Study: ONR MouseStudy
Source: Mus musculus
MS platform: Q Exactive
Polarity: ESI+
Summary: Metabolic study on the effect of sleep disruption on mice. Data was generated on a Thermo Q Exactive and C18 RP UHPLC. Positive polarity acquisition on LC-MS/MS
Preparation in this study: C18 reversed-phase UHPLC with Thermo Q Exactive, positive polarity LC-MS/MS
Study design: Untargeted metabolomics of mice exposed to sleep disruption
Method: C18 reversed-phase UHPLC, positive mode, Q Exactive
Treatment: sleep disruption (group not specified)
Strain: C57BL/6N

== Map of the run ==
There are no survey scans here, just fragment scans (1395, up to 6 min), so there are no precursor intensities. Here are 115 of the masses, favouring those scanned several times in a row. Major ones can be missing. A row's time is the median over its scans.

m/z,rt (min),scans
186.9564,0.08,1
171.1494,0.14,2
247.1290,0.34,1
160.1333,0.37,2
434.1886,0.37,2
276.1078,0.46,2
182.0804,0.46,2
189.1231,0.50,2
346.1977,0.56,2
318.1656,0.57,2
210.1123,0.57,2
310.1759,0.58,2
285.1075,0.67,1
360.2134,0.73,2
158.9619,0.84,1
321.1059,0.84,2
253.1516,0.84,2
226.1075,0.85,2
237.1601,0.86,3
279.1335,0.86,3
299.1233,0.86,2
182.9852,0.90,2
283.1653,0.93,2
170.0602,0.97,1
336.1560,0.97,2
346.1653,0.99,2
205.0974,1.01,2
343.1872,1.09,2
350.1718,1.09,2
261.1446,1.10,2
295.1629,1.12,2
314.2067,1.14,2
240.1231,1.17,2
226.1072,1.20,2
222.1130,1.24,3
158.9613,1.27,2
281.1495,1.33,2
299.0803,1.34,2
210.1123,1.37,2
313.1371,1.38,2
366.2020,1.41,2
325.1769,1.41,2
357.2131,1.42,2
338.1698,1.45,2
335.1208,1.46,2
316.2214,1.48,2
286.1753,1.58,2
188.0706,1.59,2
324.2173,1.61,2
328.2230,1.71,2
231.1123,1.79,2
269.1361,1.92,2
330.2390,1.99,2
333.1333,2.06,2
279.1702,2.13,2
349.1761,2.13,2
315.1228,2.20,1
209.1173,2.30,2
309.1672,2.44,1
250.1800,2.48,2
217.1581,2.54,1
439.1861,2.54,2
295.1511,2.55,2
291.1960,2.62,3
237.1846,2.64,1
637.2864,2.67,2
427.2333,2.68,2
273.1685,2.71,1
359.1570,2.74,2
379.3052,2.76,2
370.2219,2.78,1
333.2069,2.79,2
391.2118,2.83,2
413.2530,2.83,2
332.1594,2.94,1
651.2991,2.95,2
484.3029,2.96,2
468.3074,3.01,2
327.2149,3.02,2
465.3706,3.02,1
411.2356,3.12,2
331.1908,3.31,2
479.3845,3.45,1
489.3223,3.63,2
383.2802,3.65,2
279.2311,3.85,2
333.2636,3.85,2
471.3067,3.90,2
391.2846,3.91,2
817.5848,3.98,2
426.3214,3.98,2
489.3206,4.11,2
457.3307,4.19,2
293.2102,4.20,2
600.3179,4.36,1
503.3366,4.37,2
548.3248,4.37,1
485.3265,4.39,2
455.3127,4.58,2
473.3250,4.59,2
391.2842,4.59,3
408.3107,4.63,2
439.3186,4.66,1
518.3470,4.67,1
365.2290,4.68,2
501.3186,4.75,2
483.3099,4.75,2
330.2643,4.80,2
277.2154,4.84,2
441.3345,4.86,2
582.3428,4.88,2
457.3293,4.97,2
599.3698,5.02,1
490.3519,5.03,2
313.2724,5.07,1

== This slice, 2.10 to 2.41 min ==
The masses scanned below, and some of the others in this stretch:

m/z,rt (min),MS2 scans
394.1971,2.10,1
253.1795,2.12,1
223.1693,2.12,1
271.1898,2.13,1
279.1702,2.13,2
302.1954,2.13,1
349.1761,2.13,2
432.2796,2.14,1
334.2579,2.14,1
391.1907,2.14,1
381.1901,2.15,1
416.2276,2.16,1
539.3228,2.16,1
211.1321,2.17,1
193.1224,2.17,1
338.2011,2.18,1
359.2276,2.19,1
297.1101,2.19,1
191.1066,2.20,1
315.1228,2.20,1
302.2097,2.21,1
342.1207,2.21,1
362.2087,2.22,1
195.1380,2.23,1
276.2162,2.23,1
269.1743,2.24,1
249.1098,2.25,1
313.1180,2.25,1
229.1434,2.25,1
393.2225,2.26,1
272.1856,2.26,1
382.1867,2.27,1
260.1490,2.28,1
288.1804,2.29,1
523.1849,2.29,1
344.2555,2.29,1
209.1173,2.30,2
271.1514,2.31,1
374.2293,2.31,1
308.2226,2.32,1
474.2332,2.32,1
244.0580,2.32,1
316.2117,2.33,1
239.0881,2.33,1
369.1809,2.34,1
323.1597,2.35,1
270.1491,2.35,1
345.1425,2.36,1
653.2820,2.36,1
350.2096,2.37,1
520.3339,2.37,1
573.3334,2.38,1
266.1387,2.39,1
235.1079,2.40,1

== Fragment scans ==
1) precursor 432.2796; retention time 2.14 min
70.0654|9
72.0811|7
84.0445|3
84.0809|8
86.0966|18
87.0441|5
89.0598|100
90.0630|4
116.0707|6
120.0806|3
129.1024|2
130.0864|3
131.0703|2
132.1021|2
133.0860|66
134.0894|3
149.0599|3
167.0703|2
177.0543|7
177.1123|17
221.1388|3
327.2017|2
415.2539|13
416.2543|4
Likely Nonaethylene glycol, OCCOCCOCCOCCOCCOCCOCCOCCOCCO (C18H38O10, [M+NH4]+). (p = 0.83). Likely class: Organooxygen compounds.
Candidates for C18H38O10 [M+NH4]+, with the chance of each: Nonaethylene glycol, OCCOCCOCCOCCOCCOCCOCCOCCOCCO 0.83; something else 0.17
Peak assignments: 87.0441: C4H7O2+; 89.0598: C4H9O2+ (*CCOCCO); 177.0543: C10H9O3+; 177.1123: C8H17O4+ (*CCOCCOCCOCCO); 415.2539: C18H39O10+

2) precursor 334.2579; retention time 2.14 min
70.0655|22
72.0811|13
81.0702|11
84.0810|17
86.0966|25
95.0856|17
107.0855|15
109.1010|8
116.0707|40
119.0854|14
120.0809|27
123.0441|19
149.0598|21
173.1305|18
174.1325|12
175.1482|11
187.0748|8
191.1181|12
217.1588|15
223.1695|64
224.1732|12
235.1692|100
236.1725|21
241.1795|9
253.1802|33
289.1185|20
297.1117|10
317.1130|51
Tentative composition C17H36NO5+. (p = 0.54).
Peak assignments: 81.0702: C6H9+; 95.0856: C7H11+; 107.0855: C8H11+; 109.1010: C8H13+; 119.0854: C9H11+; 123.0441: C7H7O2+; 149.0598: C9H9O2+; 175.1482: C13H19+; 217.1588: C15H21O+; 223.1695: C14H23O2+; 235.1692: C15H23O2+; 241.1795: C14H25O3+; 253.1802: C15H25O3+

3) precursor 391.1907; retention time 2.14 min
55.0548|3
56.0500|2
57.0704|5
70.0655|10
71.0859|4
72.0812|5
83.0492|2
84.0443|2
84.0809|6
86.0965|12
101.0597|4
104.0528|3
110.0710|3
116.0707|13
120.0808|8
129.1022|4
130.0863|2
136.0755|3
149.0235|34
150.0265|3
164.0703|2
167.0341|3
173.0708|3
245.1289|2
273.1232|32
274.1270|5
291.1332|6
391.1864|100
Small ions: 120.0808 C8H10N+, 116.0707 C5H10NO2+, 86.0965 C5H12N+, 84.0809 C5H10N+, 84.0443 C4H6NO+, 72.0812 C4H10N+, 71.0859 C5H11+, 70.0655 C4H8N+, 57.0704 C4H9+, 56.0500 C3H6N+, 55.0548 C4H7+. Possible markers: 120.0808 (phenylalanine immonium), 86.0965 (leucine or isoleucine immonium), 84.0809 (lysine or pipecolate immonium). No confident formula. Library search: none.

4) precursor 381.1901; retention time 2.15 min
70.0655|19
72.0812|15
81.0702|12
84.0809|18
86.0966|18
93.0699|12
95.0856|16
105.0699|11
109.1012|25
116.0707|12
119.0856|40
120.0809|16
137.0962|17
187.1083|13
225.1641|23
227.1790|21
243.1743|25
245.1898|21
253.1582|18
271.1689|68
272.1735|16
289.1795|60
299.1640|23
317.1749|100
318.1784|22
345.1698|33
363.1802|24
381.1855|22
Precursor loses H2O to 363.1802, 2 H2O to 345.1698, CH2O2 + H2O to 317.1749. Small ions: 120.0809 C8H10N+, 119.0856 C9H11+, 116.0707 C5H10NO2+, 109.1012 C8H13+, 105.0699 C8H9+, 95.0856 C7H11+, 93.0699 C7H9+, 86.0966 C5H12N+, 84.0809 C5H10N+, 81.0702 C6H9+, 72.0812 C4H10N+, 70.0655 C4H8N+. Possible markers: 120.0809 (phenylalanine immonium), 86.0966 (leucine or isoleucine immonium), 84.0809 (lysine or pipecolate immonium). No confident formula. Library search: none.

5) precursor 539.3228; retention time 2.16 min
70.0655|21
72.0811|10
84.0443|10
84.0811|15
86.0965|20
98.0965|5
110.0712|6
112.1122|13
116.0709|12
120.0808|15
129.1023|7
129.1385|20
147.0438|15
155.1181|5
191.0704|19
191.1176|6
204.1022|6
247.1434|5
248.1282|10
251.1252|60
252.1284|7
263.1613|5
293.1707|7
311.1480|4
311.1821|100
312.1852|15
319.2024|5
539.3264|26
Ion C30H43N4O5+, likely [M+H]+ of C30H42N4O5; structure open. A better scan would help confirm this. (p = 0.76).
Peak assignments: 70.0655: C4H8N+; 72.0811: C4H10N+; 84.0443: C4H6NO+; 84.0811: C5H10N+; 86.0965: C5H12N+; 98.0965: C6H12N+; 110.0712: C5H8N3+; 112.1122: C7H14N+; 116.0709: C5H10NO2+; 120.0808: C8H10N+; 129.1023: C6H13N2O+; 129.1385: C7H17N2+; 147.0438: C9H7O2+; 155.1181: C8H15N2O+; 191.0704: C11H11O3+; 191.1176: C11H15N2O+; 204.1022: C12H14NO2+; 247.1434: C14H19N2O2+; 248.1282: C14H18NO3+; 251.1252: C12H17N3O3+•; 263.1613: C11H23N2O5+; 311.1821: C15H25N3O4+•; 319.2024: C18H27N2O3+; 539.3264: C30H43N4O5+ (precursor)

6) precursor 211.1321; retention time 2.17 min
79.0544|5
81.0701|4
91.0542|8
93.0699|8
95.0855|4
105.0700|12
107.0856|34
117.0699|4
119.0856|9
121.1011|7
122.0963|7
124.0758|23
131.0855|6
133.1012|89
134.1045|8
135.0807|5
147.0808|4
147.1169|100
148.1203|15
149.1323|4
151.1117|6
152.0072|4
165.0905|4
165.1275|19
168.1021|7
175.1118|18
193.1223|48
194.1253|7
Tentatively the lipid FA 12:3;O (C12H18O3, [M+H]+). (p = 0.52).
Peak assignments: 79.0544: C6H7+; 81.0701: C6H9+; 91.0542: C7H7+; 93.0699: C7H9+; 95.0855: C7H11+; 105.0700: C8H9+; 107.0856: C8H11+; 119.0856: C9H11+; 131.0855: C10H11+; 135.0807: C9H11O+; 147.1169: C11H15+; 149.1323: C11H17+; 151.1117: C10H15O+; 165.0905: C10H13O2+; 165.1275: C11H17O+; 175.1118: C12H15O+; 193.1223: C12H17O2+

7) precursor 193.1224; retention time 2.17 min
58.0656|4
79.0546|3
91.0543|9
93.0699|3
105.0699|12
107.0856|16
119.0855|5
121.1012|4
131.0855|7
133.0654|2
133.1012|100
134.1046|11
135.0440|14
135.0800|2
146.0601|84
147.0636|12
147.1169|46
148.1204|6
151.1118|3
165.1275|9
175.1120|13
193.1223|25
Comes out with scan 6, and the two masses fit one molecule, C12H18O3, as [M+H]+ there and [M+H-H2O]+ here. Without that clue: Likely Jasmonic acid, CCC=CCC1C(=O)CCC1CC(=O)O (C12H18O3, [M+H-H2O]+). (p = 0.73).
Candidates for C12H18O3 [M+H-H2O]+, with the chance of each: Jasmonic acid, CCC=CCC1C(=O)CCC1CC(=O)O 0.73; something else 0.27
Peak assignments: 91.0543: C7H7+; 105.0699: C8H9+; 107.0856: C8H11+; 119.0855: C9H11+; 131.0855: C10H11+; 135.0440: C8H7O2+; 147.1169: C11H15+; 165.1275: C11H17O+; 175.1120: C12H15O+; 193.1223: C12H17O2+ (precursor)

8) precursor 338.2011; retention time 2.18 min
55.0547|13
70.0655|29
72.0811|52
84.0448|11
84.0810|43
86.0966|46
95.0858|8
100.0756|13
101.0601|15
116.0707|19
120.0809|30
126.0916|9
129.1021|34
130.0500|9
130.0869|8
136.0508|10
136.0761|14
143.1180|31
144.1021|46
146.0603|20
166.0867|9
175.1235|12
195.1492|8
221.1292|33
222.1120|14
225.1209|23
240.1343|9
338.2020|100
Small ions: 136.0761 C8H10NO+, 130.0869 C6H12NO2+, 130.0500 C5H8NO3+, 120.0809 C8H10N+, 116.0707 C5H10NO2+, 101.0601 C5H9O2+, 95.0858 C7H11+, 86.0966 C5H12N+, 84.0810 C5H10N+, 84.0448 C4H6NO+, 72.0811 C4H10N+, 70.0655 C4H8N+, 55.0547 C4H7+. Possible markers: 136.0761 (tyrosine immonium), 120.0809 (phenylalanine immonium), 86.0966 (leucine or isoleucine immonium). No confident formula. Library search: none.

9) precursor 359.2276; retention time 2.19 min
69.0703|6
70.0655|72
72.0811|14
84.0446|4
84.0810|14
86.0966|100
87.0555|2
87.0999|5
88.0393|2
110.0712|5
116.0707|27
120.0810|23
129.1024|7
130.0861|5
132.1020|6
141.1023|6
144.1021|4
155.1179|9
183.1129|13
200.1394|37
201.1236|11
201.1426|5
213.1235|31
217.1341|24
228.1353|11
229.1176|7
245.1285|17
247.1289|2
[M+H]+ of C16H30N4O5; a weak lead is Asn-Leu-Ile, CCC(C)C(NC(=O)C(CC(C)C)NC(=O)C(N)CC(N)=O)C(=O)O or something close to it. (p = 0.52). Likely class: Polypeptides.
Peak assignments: 69.0703: C5H9+; 70.0655: C4H8N+; 72.0811: C4H10N+; 84.0446: C4H6NO+; 84.0810: C5H10N+; 86.0966: C5H12N+; 110.0712: C5H8N3+; 116.0707: C5H10NO2+; 120.0810: C8H10N+; 129.1024: C6H13N2O+; 130.0861: C6H12NO2+; 132.1020: C6H14NO2+; 141.1023: C7H13N2O+; 144.1021: C7H14NO2+; 155.1179: C8H15N2O+; 183.1129: C9H15N2O2+; 200.1394: C9H18N3O2+; 201.1236: C9H17N2O3+; 213.1235: C10H17N2O3+; 217.1341: C13H17N2O+; 228.1353: C10H18N3O3+; 229.1176: C10H17N2O4+; 245.1285: C14H17N2O2+

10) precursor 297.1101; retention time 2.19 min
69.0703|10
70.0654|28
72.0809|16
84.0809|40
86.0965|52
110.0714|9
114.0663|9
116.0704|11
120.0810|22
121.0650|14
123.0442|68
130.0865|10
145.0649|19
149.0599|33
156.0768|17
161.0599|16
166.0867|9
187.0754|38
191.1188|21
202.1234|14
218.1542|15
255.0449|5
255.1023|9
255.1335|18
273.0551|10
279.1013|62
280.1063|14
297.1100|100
Ion C13H17N2O6+, likely [M+H]+ of C13H16N2O6; structure open. A better scan would help confirm this. (p = 0.71).
Peak assignments: 69.0703: C5H9+; 70.0654: C4H8N+; 72.0809: C4H10N+; 84.0809: C5H10N+; 86.0965: C5H12N+; 116.0704: C5H10NO2+; 120.0810: C8H10N+; 121.0650: C8H9O+; 123.0442: C7H7O2+; 130.0865: C6H12NO2+; 145.0649: C10H9O+; 149.0599: C9H9O2+; 161.0599: C10H9O2+; 166.0867: C9H12NO2+; 187.0754: C12H11O2+; 191.1188: C11H15N2O+; 297.1100: C13H17N2O6+ (precursor)

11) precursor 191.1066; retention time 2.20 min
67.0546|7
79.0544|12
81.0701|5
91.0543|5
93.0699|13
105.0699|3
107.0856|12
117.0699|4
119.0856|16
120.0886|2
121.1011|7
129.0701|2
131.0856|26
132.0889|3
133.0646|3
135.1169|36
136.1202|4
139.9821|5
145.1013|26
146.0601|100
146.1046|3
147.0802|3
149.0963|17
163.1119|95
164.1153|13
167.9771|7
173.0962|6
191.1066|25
Ion formula C12H15O2+; adduct and structure open. (p = 0.99).
Peak assignments: 67.0546: C5H7+; 79.0544: C6H7+; 81.0701: C6H9+; 91.0543: C7H7+; 93.0699: C7H9+; 107.0856: C8H11+; 119.0856: C9H11+; 131.0856: C10H11+; 135.1169: C10H15+; 145.1013: C11H13+; 149.0963: C10H13O+; 163.1119: C11H15O+; 173.0962: C12H13O+; 191.1066: C12H15O2+ (precursor)

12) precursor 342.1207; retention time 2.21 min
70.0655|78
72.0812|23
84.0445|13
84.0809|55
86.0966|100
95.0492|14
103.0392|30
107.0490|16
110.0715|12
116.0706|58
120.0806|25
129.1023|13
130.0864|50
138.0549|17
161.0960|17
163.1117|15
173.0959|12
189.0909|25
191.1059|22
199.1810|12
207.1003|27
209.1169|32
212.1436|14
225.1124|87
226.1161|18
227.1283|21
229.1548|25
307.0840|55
Tentative composition C12H24NO8S+. (p = 0.74).
Peak assignments: 95.0492: C6H7O+; 103.0392: C4H7O3+; 107.0490: C7H7O+; 161.0960: C11H13O+; 163.1117: C11H15O+; 173.0959: C12H13O+; 307.0840: C12H19O7S+

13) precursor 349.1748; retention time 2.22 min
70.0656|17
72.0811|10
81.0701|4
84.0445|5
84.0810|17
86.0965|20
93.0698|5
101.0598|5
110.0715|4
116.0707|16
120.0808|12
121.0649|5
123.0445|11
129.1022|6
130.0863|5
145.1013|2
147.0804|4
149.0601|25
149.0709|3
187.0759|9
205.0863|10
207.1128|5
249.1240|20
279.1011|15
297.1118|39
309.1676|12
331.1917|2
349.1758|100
Tentative composition C18H25N2O5+. A better scan would help confirm this. (p = 0.89).
Peak assignments: 70.0656: C4H8N+; 72.0811: C4H10N+; 81.0701: C6H9+; 84.0445: C4H6NO+; 84.0810: C5H10N+; 86.0965: C5H12N+; 93.0698: C7H9+; 101.0598: C5H9O2+; 116.0707: C5H10NO2+; 120.0808: C8H10N+; 121.0649: C8H9O+; 123.0445: C7H7O2+; 129.1022: C6H13N2O+; 130.0863: C6H12NO2+; 145.1013: C11H13+; 147.0804: C10H11O+; 149.0601: C9H9O2+; 149.0709: C8H9N2O+; 187.0759: C12H11O2+; 205.0863: C12H13O3+; 207.1128: C11H15N2O2+; 249.1240: C13H17N2O3+; 309.1676: C17H25O5+; 349.1758: C18H25N2O5+ (precursor)

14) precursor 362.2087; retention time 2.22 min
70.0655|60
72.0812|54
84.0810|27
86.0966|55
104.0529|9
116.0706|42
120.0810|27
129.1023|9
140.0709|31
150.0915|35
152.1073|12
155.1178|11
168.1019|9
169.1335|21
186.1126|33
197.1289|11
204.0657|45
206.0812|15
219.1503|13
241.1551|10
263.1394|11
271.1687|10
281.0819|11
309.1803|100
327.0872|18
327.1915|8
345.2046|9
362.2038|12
Ion C16H32N3O4S+, likely [M+H]+ of C16H31N3O4S; structure open. A better scan would help confirm this. (p = 0.74).
Candidates for C16H31N3O4S [M+H]+, with the chance of each: Met-Ile-Val, CCC(C)C(NC(=O)C(N)CCSC)C(=O)NC(C(=O)O)C(C)C 0.08; Met-Leu-Val, CSCCC(N)C(=O)NC(CC(C)C)C(=O)NC(C(=O)O)C(C)C 0.07; something else 0.85
Peak assignments: 70.0655: C4H8N+; 72.0812: C4H10N+; 84.0810: C5H10N+; 86.0966: C5H12N+; 104.0529: C4H10NS+; 116.0706: C5H10NO2+; 120.0810: C8H10N+; 129.1023: C6H13N2O+; 140.0709: C7H10NO2+; 150.0915: C9H12NO+; 152.1073: C9H14NO+; 155.1178: C8H15N2O+; 168.1019: C9H14NO2+; 169.1335: C9H17N2O+; 186.1126: C9H16NO3+; 197.1289: C10H17N2O2+; 219.1503: C13H19N2O+; 241.1551: C12H21N2O3+

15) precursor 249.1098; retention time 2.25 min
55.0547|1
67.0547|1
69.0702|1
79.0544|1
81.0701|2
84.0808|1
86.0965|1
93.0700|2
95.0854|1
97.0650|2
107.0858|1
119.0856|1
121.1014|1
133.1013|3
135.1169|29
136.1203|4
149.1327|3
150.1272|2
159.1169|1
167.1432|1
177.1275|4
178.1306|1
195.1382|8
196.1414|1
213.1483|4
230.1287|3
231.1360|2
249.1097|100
Ion C12H18NaO4+, likely [M+Na]+ of C12H18O4; structure open. (p = 0.77).
Peak assignments: 67.0547: C5H7+; 79.0544: C6H7+; 81.0701: C6H9+; 93.0700: C7H9+; 95.0854: C7H11+; 97.0650: C6H9O+; 107.0858: C8H11+; 135.1169: C10H15+; 249.1097: C12H18NaO4+ (precursor)

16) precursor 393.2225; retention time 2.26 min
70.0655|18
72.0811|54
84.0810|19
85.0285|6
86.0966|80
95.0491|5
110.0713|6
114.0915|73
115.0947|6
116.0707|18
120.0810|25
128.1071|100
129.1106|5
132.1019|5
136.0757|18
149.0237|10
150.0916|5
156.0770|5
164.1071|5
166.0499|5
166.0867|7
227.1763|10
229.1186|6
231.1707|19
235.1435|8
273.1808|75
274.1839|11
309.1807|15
Ion C17H33N2O8+, likely [M+H]+ of C17H32N2O8; structure open. (p = 0.84). Likely class: Carboxylic acids and derivatives.
Peak assignments: 70.0655: C4H8N+; 72.0811: C4H10N+; 84.0810: C5H10N+; 85.0285: C4H5O2+; 86.0966: C5H12N+; 95.0491: C6H7O+; 114.0915: C6H12NO+; 116.0707: C5H10NO2+; 120.0810: C8H10N+; 128.1071: C7H14NO+; 132.1019: C6H14NO2+; 136.0757: C8H10NO+; 149.0237: C8H5O3+; 150.0916: C9H12NO+; 164.1071: C10H14NO+; 166.0499: C8H8NO3+; 166.0867: C9H12NO2+; 227.1763: C12H23N2O2+; 229.1186: C10H17N2O4+; 231.1707: C11H23N2O3+; 273.1808: C13H25N2O4+; 309.1807: C16H25N2O4+

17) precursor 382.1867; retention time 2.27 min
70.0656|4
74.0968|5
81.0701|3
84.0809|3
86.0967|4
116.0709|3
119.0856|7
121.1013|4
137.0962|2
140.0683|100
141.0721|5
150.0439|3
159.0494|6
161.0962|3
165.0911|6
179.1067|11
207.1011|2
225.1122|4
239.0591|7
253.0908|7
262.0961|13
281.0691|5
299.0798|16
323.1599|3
Tentative composition C19H28NO7+. A better scan would help confirm this. Some main peaks are unassigned, so the spectrum may be mixed.

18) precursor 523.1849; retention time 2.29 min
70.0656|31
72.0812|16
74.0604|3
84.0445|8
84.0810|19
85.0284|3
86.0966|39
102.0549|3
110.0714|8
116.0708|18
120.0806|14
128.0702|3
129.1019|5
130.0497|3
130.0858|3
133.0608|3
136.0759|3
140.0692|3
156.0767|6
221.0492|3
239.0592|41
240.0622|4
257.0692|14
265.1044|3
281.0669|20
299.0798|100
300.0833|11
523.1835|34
Small ions: 120.0806 C8H10N+, 116.0708 C5H10NO2+, 86.0966 C5H12N+, 84.0810 C5H10N+, 84.0445 C4H6NO+, 72.0812 C4H10N+, 70.0656 C4H8N+. Possible markers: 86.0966 (leucine or isoleucine immonium), 84.0810 (lysine or pipecolate immonium), 70.0656 (proline immonium). No confident formula. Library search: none.

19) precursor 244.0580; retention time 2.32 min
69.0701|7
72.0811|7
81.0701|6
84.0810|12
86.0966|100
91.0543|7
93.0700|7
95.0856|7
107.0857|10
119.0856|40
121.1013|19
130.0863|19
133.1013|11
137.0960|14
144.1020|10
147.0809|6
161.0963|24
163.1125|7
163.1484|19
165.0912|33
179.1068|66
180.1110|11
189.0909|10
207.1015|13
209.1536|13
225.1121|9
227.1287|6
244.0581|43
Tentative composition C11H11NNaO4+. Another ion of the same compound would help confirm this. Some main peaks are unassigned, so the spectrum may be mixed.

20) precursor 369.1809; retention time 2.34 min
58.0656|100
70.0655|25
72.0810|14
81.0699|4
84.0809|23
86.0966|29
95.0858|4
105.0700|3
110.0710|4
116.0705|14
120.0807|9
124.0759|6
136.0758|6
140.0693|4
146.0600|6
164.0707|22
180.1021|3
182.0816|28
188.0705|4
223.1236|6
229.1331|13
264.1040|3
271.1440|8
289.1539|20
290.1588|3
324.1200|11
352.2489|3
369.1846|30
Ion C21H25N2O4+, likely [M+H]+ of C21H24N2O4; structure open. (p = 0.80).
Peak assignments: 58.0656: C3H8N+; 70.0655: C4H8N+; 72.0810: C4H10N+; 84.0809: C5H10N+; 86.0966: C5H12N+; 116.0705: C5H10NO2+; 120.0807: C8H10N+; 124.0759: C7H10NO+; 136.0758: C8H10NO+; 146.0600: C9H8NO+; 164.0707: C9H10NO2+; 182.0816: C9H12NO3+; 223.1236: C15H15N2+; 229.1331: C14H17N2O+; 271.1440: C16H19N2O2+; 289.1539: C16H21N2O3+; 369.1846: C21H25N2O4+ (precursor)

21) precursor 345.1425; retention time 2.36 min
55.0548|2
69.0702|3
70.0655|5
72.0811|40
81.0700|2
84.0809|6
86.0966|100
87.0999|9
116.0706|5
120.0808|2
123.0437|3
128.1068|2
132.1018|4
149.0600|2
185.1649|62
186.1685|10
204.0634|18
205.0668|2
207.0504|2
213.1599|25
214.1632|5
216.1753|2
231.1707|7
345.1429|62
Tentative composition C18H21N2O5+. Another ion of the same compound would help confirm this. (p = 0.53).
Peak assignments: 70.0655: C4H8N+; 72.0811: C4H10N+; 84.0809: C5H10N+; 86.0966: C5H12N+; 116.0706: C5H10NO2+; 345.1429: C18H21N2O5+ (precursor)

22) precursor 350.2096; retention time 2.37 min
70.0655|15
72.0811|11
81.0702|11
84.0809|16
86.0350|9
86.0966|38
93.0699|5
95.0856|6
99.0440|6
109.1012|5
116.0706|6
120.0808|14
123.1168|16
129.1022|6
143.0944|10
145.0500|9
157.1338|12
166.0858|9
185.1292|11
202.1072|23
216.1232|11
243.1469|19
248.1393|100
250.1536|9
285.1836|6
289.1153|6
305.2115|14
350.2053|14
Tentative composition C18H28N3O4+. A better scan would help confirm this. (p = 0.71).
Candidates for C18H27N3O4 [M+H]+, with the chance of each: Leu-Ala-Phe, CC(C)CC(N)C(=O)NC(C)C(=O)NC(Cc1ccccc1)C(=O)O 0.07; Ile-Ala-Phe, CCC(C)C(N)C(=O)NC(C)C(=O)NC(Cc1ccccc1)C(=O)O 0.05; something else 0.88
Peak assignments: 70.0655: C4H8N+; 72.0811: C4H10N+; 81.0702: C6H9+; 84.0809: C5H10N+; 86.0966: C5H12N+; 93.0699: C7H9+; 95.0856: C7H11+; 99.0440: C5H7O2+; 109.1012: C8H13+; 116.0706: C5H10NO2+; 120.0808: C8H10N+; 123.1168: C9H15+; 129.1022: C6H13N2O+; 145.0500: C6H9O4+; 157.1338: C8H17N2O+; 166.0858: C9H12NO2+; 185.1292: C9H17N2O2+; 202.1072: C9H16NO4+; 216.1232: C10H18NO4+; 248.1393: C13H18N3O2+; 250.1536: C13H20N3O2+; 305.2115: C17H27N3O2+•; 350.2053: C18H28N3O4+ (precursor)

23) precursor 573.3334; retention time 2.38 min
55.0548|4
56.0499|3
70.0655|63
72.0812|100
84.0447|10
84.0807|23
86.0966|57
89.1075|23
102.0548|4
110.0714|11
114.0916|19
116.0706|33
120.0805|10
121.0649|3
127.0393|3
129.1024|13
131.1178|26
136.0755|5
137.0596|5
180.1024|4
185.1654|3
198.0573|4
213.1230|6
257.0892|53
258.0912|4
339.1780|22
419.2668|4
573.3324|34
Small ions: 120.0805 C8H10N+, 116.0706 C5H10NO2+, 89.1075 C4H13N2+, 86.0966 C5H12N+, 84.0807 C5H10N+, 84.0447 C4H6NO+, 72.0812 C4H10N+, 70.0655 C4H8N+. Possible markers: 86.0966 (leucine or isoleucine immonium), 84.0807 (lysine or pipecolate immonium), 70.0655 (proline immonium). No confident formula. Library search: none.

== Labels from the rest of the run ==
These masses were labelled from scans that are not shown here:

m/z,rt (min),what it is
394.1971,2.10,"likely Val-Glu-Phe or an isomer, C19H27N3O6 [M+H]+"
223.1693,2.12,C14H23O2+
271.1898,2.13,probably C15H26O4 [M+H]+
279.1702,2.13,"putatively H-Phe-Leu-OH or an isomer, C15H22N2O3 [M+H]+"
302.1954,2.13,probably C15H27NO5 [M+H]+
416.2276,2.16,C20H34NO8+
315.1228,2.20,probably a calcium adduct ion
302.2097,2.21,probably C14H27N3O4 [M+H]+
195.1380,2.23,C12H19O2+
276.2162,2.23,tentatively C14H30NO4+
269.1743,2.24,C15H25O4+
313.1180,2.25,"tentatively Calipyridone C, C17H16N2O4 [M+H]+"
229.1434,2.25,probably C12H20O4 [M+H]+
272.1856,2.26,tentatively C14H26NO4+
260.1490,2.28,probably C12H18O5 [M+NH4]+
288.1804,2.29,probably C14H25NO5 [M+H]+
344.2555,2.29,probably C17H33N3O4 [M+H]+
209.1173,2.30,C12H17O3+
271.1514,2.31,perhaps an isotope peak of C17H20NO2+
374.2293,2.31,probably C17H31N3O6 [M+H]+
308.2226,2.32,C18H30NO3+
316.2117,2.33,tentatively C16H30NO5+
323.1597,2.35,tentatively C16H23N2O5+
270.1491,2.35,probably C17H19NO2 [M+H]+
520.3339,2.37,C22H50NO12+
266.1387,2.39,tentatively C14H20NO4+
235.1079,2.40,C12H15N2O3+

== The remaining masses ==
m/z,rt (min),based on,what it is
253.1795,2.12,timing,probably [M+H-H2O]+ of the molecule that gives 271.1898 (C15H26O4)
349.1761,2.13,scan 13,tentatively C18H25N2O5+
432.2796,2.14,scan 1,"likely Nonaethylene glycol, C18H38O10 [M+NH4]+, usually a lab contaminant"
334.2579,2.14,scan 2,tentatively C17H36NO5+
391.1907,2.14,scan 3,not assigned
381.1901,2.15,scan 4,not assigned
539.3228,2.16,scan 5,probably C30H42N4O5 [M+H]+
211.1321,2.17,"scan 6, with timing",probably [M+H]+ of the molecule that gives 193.1224 (likely Jasmonic acid)
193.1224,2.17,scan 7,"likely Jasmonic acid, C12H18O3 [M+H-H2O]+"
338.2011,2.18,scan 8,not assigned
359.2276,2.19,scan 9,"tentatively Asn-Leu-Ile or an isomer, C16H30N4O5 [M+H]+"
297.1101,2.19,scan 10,probably C13H16N2O6 [M+H]+
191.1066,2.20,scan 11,C12H15O2+
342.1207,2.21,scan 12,tentatively C12H24NO8S+
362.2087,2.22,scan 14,probably C16H31N3O4S [M+H]+
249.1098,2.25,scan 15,probably C12H18O4 [M+Na]+
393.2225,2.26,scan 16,probably C17H32N2O8 [M+H]+
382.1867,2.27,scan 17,tentatively C19H28NO7+ (the spectrum may be mixed)
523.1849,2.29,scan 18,not assigned
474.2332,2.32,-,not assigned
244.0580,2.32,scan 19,tentatively C11H11NNaO4+ (the spectrum may be mixed)
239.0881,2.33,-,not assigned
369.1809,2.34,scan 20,probably C21H24N2O4 [M+H]+
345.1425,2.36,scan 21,tentatively C18H21N2O5+
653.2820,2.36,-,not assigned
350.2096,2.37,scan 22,tentatively C18H28N3O4+
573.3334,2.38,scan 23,not assigned

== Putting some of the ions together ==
- At 2.13 min, 2 masses probably come from one molecule, C15H26O4: 271.1898 [M+H]+ and 253.1795 [M+H-H2O]+.
- At 2.17 min, 2 masses probably come from one molecule, likely Jasmonic acid (C12H18O3): 193.1224 [M+H-H2O]+ and 211.1321 [M+H]+.